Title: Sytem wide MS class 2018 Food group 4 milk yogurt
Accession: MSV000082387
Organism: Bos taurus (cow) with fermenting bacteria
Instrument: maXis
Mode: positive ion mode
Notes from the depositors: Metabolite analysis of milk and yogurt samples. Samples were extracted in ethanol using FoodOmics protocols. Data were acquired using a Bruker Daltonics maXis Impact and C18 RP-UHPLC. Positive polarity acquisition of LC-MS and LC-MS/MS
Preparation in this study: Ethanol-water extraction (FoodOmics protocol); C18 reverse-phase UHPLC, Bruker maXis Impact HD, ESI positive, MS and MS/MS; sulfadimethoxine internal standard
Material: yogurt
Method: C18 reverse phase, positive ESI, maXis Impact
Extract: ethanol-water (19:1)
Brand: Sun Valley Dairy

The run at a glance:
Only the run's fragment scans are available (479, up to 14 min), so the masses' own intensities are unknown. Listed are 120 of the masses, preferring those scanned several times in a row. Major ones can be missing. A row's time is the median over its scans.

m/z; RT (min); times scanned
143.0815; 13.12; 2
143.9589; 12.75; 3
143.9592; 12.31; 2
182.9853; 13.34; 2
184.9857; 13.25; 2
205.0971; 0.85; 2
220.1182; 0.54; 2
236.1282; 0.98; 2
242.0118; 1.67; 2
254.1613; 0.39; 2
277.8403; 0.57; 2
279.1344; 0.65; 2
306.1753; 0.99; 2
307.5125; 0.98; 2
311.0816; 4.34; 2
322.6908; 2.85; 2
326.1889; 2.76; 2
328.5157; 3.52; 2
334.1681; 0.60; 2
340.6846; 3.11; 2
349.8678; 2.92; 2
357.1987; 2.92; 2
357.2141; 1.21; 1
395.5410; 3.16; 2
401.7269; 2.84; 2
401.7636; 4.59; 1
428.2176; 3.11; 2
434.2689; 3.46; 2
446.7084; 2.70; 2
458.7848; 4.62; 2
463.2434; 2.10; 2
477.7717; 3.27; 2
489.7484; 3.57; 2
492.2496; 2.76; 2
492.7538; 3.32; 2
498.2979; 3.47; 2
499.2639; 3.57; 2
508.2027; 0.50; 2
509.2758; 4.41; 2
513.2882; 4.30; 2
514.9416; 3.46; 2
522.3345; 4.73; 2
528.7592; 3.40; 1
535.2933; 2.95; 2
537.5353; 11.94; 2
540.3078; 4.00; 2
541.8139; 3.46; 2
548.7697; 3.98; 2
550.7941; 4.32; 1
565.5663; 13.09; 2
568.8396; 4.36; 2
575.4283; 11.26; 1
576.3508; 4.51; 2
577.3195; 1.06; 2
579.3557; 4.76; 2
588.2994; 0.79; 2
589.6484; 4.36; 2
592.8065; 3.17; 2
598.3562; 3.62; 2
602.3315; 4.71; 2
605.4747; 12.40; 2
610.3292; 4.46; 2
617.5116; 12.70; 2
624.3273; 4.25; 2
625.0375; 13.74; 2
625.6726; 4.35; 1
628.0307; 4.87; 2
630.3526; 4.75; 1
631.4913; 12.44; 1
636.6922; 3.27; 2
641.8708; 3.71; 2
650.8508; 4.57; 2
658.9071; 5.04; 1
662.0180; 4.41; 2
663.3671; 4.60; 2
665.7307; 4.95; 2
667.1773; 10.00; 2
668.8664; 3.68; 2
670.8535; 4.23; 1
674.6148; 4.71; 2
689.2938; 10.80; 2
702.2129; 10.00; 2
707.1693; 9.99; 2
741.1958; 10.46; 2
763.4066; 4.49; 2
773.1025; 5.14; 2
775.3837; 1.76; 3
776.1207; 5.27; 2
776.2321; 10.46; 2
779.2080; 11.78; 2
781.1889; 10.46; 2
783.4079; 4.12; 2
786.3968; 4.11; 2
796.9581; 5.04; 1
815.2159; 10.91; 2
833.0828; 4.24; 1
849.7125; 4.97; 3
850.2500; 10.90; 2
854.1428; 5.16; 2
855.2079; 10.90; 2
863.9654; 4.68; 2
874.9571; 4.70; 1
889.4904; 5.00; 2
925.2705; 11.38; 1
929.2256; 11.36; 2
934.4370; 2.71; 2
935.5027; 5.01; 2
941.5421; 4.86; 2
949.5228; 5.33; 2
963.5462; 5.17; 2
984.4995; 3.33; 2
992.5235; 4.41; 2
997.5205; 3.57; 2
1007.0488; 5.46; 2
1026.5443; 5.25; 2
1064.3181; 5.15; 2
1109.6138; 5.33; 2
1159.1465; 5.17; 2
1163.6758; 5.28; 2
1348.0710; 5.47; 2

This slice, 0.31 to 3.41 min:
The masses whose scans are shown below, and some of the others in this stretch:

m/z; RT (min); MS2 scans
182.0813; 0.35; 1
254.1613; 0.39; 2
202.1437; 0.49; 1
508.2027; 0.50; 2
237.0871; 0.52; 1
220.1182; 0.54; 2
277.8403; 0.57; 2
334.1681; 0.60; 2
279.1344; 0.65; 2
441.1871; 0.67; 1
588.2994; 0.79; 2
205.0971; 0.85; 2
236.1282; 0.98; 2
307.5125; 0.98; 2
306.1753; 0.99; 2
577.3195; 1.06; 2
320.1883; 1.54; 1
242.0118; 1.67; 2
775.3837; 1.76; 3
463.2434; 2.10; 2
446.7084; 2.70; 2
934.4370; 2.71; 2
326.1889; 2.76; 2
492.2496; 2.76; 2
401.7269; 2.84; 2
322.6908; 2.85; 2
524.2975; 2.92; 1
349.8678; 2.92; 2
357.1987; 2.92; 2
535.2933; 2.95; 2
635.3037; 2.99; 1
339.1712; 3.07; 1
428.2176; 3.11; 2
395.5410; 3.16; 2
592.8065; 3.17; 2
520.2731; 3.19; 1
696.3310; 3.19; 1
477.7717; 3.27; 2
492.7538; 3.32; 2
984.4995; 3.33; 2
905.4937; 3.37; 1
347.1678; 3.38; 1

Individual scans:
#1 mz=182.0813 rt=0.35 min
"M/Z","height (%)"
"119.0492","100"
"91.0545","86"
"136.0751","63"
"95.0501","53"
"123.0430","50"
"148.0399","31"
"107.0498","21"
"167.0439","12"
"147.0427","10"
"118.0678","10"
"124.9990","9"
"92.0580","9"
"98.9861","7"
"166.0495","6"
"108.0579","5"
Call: Level 2: Tyrosine | C9H11NO3 | [M+H]+ | NC(Cc1ccc(O)cc1)C(=O)O. (Carboxylic acids and derivatives).
Peak formulas, by exact mass:
  136.0751: C8H10NO+ tyrosine immonium
  119.0492: C8H7O+ loss of CH5NO2
  95.0501: C6H7O+ (piece *c1ccc(O)cc1)
  91.0545: C7H7+ benzyl/tropylium

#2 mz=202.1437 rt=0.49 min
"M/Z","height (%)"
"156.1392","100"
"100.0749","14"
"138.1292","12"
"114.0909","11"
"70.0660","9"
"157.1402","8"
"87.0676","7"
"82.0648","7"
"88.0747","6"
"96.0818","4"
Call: Likely formula C10H19NO3 ([M+H]+, ion C10H20NO3+). (p = 0.99). Likely class: Carboxylic acids and derivatives.
Chance of each structure for C10H19NO3 [M+H]+:
  CC(=O)C(C)NC(CC(C)C)C(=O)O (in silico): 0.17
  4-methyl-2-(2-oxobutylamino)pentanoic acid, CCC(=O)CNC(CC(C)C)C(=O)O: 0.07
  not listed: 0.76
Peak formulas, by exact mass:
  156.1392: C9H18NO+ loss of CH2O2
  114.0909: C6H12NO+ loss of C4H8O2
  100.0749: C5H10NO+
  96.0818: C6H10N+
  82.0648: C5H8N+
  70.0660: C4H8N+

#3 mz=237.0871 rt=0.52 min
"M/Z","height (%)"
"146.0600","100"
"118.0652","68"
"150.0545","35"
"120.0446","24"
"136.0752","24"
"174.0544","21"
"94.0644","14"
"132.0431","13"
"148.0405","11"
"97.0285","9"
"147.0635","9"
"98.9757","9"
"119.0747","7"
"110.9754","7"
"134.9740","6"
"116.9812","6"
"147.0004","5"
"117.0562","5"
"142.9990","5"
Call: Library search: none. Formula: undetermined. By mass alone: 118.0652 C8H8N+, 97.0285 C5H5O2+.

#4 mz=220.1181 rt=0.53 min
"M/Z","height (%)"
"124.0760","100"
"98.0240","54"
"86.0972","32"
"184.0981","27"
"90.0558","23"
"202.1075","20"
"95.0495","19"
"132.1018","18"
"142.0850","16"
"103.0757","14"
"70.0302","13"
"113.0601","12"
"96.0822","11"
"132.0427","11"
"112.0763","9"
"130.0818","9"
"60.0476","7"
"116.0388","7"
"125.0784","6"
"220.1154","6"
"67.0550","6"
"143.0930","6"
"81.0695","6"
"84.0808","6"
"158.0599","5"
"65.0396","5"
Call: The ion is C9H18NO5+. (p = 1.00). Likely class: Organooxygen compounds.
Peak formulas, by exact mass:
  202.1075: C9H16NO4+ loss of H2O
  184.0981: C9H14NO3+ loss of 2 H2O
  132.1018: C6H14NO2+ loss of C3H4O3
  124.0760: C7H10NO+
  113.0601: C6H9O2+
  112.0763: C6H10NO+
  103.0757: C5H11O2+
  98.0240: C4H4NO2+
  95.0495: C6H7O+
  90.0558: C3H8NO2+
  86.0972: C5H12N+
  84.0808: C5H10N+
  81.0695: C6H9+
  67.0550: C5H7+
  65.0396: C5H5+

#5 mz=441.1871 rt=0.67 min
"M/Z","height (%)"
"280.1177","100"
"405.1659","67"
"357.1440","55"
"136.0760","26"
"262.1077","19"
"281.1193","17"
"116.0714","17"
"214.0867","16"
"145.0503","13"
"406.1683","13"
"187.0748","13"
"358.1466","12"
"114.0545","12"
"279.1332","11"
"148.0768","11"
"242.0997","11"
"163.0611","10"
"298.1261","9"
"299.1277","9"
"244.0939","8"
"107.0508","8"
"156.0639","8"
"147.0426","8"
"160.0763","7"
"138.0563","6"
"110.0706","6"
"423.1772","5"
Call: Likely formula C20H28N2O9 ([M+H]+, ion C20H29N2O9+). (p = 0.95). Likely class: Carboxylic acids and derivatives.
Chance of each structure for C20H28N2O9 [M+H]+:
  O=C(CNC(Cc1ccc(O)cc1)C(=O)N1CCCC1C(=O)O)C(O)C(O)C(O)CO (in silico): 0.07
  O=C(O)C1CCCN1C(=O)C(Cc1ccc(O)cc1)NCC1(O)OC(CO)C(O)C1O (in silico): 0.06
  not listed: 0.87
Peak formulas, by exact mass:
  423.1772: C20H27N2O8+ loss of H2O
  405.1659: C20H25N2O7+ loss of 2 H2O
  357.1440: C19H21N2O5+
  299.1277: C18H19O4+
  280.1177: C14H18NO5+
  262.1077: C14H16NO4+
  214.0867: C13H12NO2+
  187.0748: C12H11O2+
  163.0611: C6H11O5+
  160.0763: C10H10NO+
  148.0768: C9H10NO+
  145.0503: C6H9O4+
  136.0760: C8H10NO+
  116.0714: C5H10NO2+
  114.0545: C5H8NO2+

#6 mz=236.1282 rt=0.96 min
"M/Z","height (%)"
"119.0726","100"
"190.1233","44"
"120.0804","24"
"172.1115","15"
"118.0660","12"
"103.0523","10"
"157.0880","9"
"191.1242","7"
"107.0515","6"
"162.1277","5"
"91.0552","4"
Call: Likely formula C13H17NO3 ([M+H]+, ion C13H18NO3+). (p = 0.94). Likely class: Carboxylic acids and derivatives.
Chance of each structure for C13H17NO3 [M+H]+:
  CC(=O)C(C)NC(Cc1ccccc1)C(=O)O (in silico): 0.19
  not listed: 0.81
Peak formulas, by exact mass:
  190.1233: C12H16NO+ loss of CH2O2
  172.1115: C12H14N+ loss of CH2O2 + H2O
  162.1277: C11H16N+ loss of C2H2O3
  120.0804: C8H10N+
  119.0726: C8H9N+•
  118.0660: C8H8N+
  91.0552: C7H7+

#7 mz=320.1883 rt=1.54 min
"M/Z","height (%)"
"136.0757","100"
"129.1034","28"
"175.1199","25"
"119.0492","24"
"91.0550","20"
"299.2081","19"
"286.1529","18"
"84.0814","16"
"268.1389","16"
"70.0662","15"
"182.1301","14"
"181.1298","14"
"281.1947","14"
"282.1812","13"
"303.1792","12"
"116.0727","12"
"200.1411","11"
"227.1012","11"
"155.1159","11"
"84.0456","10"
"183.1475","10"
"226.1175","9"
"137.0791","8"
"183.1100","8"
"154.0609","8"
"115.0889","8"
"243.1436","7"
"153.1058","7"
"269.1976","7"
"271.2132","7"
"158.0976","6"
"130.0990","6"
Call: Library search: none. Formula candidates: C15H30NO4S+ 0.24. By mass alone: 91.0550 C7H7+, 84.0814 C5H10N+.

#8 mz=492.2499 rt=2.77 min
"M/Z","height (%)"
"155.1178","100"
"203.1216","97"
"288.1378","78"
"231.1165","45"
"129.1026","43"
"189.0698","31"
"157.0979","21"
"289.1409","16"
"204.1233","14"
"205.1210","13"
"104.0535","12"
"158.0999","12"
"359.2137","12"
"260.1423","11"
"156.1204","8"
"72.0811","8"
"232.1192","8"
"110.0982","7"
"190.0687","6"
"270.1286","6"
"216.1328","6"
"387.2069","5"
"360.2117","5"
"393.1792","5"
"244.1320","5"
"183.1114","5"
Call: Likely formula C20H37N5O7S ([M+H]+, ion C20H38N5O7S+). (p = 0.99). Likely class: Polypeptides.
Chance of each structure for C20H37N5O7S [M+H]+:
  CSCCC(NC(=O)C(N)C(C)C)C(=O)NCC(=O)NC(C(=O)NC(CO)C(=O)O)C(C)C (in silico): 0.15
  not listed: 0.85
Peak formulas, by exact mass:
  387.2069: C17H31N4O4S+
  288.1378: C12H22N3O3S+
  260.1423: C11H22N3O2S+
  205.1210: C11H15N3O+•
  203.1216: C9H19N2OS+
  190.0687: C11H12NS+
  158.0999: C8H16NS+
  157.0979: C7H13N2O2+
  155.1178: C8H15N2O+
  129.1026: C6H13N2O+
  104.0535: C4H10NS+
  72.0811: C4H10N+

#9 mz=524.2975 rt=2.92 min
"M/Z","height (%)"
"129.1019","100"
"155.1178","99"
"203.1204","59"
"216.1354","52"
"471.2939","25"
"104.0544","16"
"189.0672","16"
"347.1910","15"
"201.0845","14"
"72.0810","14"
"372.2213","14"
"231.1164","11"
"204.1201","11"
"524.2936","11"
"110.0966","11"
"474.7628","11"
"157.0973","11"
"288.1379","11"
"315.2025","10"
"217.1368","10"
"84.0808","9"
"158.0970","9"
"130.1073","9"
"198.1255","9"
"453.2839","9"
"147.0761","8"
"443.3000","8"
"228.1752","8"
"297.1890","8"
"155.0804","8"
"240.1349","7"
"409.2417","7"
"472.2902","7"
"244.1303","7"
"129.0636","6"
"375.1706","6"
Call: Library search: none. Formula: undetermined. By mass alone: 158.0970 C11H12N+, 147.0761 C5H11N2O3+, 110.0966 C7H12N+, 84.0808 C5H10N+, 72.0810 C4H10N+.

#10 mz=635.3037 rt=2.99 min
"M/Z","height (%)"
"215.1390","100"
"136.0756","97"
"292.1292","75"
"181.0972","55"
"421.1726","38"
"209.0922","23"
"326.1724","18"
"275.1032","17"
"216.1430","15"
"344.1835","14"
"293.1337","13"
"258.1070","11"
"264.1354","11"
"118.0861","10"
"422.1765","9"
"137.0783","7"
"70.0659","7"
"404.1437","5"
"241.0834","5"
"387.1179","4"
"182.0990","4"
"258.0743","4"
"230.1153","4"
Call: Likely formula C29H42N6O10 ([M+H]+, ion C29H43N6O10+). (p = 0.97). Likely class: Carboxylic acids and derivatives.
Chance of each structure for C29H42N6O10 [M+H]+:
  CC(C)C(NC(=O)C1CCCN1C(=O)C(CCC(=O)O)NC(=O)C(CCC(N)=O)NC(=O)C(N)Cc1ccc(O)cc1)C(=O)O (in silico): 0.23
  not listed: 0.77
Peak formulas, by exact mass:
  421.1726: C19H25N4O7+
  326.1724: C15H24N3O5+
  292.1292: C14H18N3O4+
  264.1354: C13H18N3O3+
  215.1390: C10H19N2O3+
  209.0922: C10H13N2O3+
  181.0972: C9H13N2O2+
  136.0756: C8H10NO+
  118.0861: C5H12NO2+
  70.0659: C4H8N+

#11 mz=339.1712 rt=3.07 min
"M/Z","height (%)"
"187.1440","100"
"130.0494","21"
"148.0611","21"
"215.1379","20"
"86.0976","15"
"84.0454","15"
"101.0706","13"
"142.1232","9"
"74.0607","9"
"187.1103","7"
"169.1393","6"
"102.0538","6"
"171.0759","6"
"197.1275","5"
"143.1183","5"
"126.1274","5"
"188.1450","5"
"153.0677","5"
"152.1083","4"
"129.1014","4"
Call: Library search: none. Formula: undetermined. By mass alone: 143.1183 C7H15N2O+, 142.1232 C8H16NO+, 130.0494 C5H8NO3+, 126.1274 C8H16N+, 101.0706 C4H9N2O+, 74.0607 C3H8NO+.

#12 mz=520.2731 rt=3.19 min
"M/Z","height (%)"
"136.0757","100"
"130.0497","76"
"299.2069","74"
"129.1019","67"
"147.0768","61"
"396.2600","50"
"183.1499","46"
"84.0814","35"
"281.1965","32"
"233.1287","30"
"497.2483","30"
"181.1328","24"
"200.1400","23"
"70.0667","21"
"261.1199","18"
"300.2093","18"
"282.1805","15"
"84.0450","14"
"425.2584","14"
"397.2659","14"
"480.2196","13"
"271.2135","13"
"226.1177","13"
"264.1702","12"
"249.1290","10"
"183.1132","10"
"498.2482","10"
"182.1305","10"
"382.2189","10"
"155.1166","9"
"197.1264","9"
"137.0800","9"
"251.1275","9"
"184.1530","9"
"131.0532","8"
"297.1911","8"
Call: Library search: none. Formula: undetermined. By mass alone: 147.0768 C5H11N2O3+, 130.0497 C5H8NO3+, 84.0814 C5H10N+, 84.0450 C4H6NO+.

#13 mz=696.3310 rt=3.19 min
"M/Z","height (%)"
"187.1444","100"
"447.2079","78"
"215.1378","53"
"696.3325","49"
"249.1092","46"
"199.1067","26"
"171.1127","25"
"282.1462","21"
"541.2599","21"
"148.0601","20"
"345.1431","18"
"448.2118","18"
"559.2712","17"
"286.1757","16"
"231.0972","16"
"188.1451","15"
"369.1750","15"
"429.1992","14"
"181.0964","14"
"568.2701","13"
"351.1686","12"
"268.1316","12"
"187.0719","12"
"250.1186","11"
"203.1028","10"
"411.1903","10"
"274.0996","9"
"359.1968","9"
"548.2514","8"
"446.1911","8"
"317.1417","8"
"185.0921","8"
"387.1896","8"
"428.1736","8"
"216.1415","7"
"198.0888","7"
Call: C38H43FN7O5+ fits the precursor's mass; [M+H]+ of C38H42FN7O5. Structure not assigned.
Peak formulas, by exact mass:
  696.3325: C38H43FN7O5+ (precursor)
  351.1686: C16H23N4O5+
  345.1431: C16H19N5O4+•
  274.0996: C14H13FN3O2+
  250.1186: C12H16N3O3+
  249.1092: C10H13N6O2+
  231.0972: C9H15N2O5+
  203.1028: C8H15N2O4+
  199.1067: C7H13N5O2+•
  198.0888: C5H13FN3O4+
  187.1444: C9H19N2O2+
  185.0921: C8H13N2O3+
  171.1127: C8H15N2O2+
  148.0601: C5H10NO4+

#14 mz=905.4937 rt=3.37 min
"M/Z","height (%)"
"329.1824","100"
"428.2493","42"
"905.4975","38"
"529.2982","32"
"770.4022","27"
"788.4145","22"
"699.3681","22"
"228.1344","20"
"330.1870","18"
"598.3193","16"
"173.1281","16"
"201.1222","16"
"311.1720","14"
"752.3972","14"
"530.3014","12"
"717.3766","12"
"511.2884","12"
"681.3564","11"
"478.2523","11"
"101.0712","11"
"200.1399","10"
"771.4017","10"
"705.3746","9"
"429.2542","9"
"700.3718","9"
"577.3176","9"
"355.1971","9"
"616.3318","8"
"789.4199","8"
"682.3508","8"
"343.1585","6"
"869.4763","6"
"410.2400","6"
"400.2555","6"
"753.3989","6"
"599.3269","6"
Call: Likely formula C38H68N10O15 ([M+H]+, ion C38H69N10O15+). (p = 0.93).
Chance of each structure for C38H68N10O15 [M+H]+:
  CC(NC(=O)C(NC(=O)C(CO)NC(=O)C(NC(=O)C(NC(=O)C(CCC(N)=O)NC(=O)C(NC(=O)C(N)C(C)O)C(C)C)C(C)C)C(C)O)C(C)O)C(=O)NC(C(=O)O)C(C)C: 0.10
  CC(C)CC(NC(=O)C(N)CO)C(=O)NC(CCC(N)=O)C(=O)NC(C(=O)NC(C(=O)NC(CO)C(=O)NC(C(=O)NC(C)C(=O)NC(C(=O)O)C(C)C)C(C)O)C(C)O)C(C)C (in silico): 0.04
  not listed: 0.86
Peak formulas, by exact mass:
  905.4975: C38H69N10O15+ (precursor)
  869.4763: C38H65N10O13+ loss of 2 H2O
  788.4145: C33H58N9O13+
  770.4022: C30H58N8O15+•
  228.1344: C10H18N3O3+
  200.1399: C9H18N3O2+
  173.1281: C8H17N2O2+
  101.0712: C4H9N2O+

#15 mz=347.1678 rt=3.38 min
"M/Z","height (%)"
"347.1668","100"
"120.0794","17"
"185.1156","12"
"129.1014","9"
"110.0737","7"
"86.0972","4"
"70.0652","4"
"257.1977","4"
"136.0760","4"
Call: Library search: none. Formula: undetermined. Losses from the precursor: C6H10O5 to 185.1156. By mass alone: 136.0760 C8H10NO+, 86.0972 C5H12N+, 70.0652 C4H8N+.

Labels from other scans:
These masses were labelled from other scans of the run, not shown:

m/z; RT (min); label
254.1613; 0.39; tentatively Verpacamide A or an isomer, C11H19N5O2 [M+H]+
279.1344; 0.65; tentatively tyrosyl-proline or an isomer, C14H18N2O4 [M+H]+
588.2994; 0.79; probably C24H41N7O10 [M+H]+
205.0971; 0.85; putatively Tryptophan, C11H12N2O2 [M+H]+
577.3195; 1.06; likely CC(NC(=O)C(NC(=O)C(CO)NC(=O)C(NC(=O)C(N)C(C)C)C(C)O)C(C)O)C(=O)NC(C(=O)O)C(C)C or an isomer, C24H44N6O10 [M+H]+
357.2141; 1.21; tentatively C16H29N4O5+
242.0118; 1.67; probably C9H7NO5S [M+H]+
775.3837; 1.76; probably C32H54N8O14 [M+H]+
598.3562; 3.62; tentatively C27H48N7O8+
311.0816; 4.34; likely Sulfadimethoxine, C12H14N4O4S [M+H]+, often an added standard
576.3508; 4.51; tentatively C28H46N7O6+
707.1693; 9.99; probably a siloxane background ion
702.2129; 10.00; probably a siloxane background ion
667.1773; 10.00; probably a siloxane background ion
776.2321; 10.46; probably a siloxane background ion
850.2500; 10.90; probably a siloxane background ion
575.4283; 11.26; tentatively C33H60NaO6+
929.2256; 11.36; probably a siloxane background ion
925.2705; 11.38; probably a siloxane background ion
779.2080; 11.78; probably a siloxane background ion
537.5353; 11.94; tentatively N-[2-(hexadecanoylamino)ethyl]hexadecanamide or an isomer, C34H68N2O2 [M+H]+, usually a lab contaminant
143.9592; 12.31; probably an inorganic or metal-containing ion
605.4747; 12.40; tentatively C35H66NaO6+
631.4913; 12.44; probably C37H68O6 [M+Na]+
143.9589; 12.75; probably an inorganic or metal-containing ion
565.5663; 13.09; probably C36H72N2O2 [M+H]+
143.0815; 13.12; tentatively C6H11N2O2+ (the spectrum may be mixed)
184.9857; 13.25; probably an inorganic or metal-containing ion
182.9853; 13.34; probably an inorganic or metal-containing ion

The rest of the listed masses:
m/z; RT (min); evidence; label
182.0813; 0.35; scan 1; putatively Tyrosine, C9H11NO3 [M+H]+
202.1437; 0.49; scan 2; probably C10H19NO3 [M+H]+
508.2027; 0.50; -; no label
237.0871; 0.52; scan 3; no label
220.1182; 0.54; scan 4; C9H18NO5+
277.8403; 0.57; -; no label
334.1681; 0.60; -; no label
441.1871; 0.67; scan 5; probably C20H28N2O9 [M+H]+
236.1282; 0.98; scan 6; probably C13H17NO3 [M+H]+
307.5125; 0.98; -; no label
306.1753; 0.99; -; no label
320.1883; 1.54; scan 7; no label
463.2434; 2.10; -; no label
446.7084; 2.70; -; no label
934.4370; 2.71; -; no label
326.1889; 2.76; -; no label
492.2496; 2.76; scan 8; probably C20H37N5O7S [M+H]+
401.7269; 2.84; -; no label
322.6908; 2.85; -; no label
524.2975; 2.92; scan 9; no label
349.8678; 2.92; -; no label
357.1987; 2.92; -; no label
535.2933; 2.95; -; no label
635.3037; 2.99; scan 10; probably C29H42N6O10 [M+H]+
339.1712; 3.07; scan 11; no label
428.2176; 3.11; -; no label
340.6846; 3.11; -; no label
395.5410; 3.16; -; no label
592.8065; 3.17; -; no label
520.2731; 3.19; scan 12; no label
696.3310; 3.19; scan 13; probably C38H42FN7O5 [M+H]+
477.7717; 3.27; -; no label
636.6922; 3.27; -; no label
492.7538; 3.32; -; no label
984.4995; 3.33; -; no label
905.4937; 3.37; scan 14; probably C38H68N10O15 [M+H]+
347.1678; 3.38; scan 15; no label
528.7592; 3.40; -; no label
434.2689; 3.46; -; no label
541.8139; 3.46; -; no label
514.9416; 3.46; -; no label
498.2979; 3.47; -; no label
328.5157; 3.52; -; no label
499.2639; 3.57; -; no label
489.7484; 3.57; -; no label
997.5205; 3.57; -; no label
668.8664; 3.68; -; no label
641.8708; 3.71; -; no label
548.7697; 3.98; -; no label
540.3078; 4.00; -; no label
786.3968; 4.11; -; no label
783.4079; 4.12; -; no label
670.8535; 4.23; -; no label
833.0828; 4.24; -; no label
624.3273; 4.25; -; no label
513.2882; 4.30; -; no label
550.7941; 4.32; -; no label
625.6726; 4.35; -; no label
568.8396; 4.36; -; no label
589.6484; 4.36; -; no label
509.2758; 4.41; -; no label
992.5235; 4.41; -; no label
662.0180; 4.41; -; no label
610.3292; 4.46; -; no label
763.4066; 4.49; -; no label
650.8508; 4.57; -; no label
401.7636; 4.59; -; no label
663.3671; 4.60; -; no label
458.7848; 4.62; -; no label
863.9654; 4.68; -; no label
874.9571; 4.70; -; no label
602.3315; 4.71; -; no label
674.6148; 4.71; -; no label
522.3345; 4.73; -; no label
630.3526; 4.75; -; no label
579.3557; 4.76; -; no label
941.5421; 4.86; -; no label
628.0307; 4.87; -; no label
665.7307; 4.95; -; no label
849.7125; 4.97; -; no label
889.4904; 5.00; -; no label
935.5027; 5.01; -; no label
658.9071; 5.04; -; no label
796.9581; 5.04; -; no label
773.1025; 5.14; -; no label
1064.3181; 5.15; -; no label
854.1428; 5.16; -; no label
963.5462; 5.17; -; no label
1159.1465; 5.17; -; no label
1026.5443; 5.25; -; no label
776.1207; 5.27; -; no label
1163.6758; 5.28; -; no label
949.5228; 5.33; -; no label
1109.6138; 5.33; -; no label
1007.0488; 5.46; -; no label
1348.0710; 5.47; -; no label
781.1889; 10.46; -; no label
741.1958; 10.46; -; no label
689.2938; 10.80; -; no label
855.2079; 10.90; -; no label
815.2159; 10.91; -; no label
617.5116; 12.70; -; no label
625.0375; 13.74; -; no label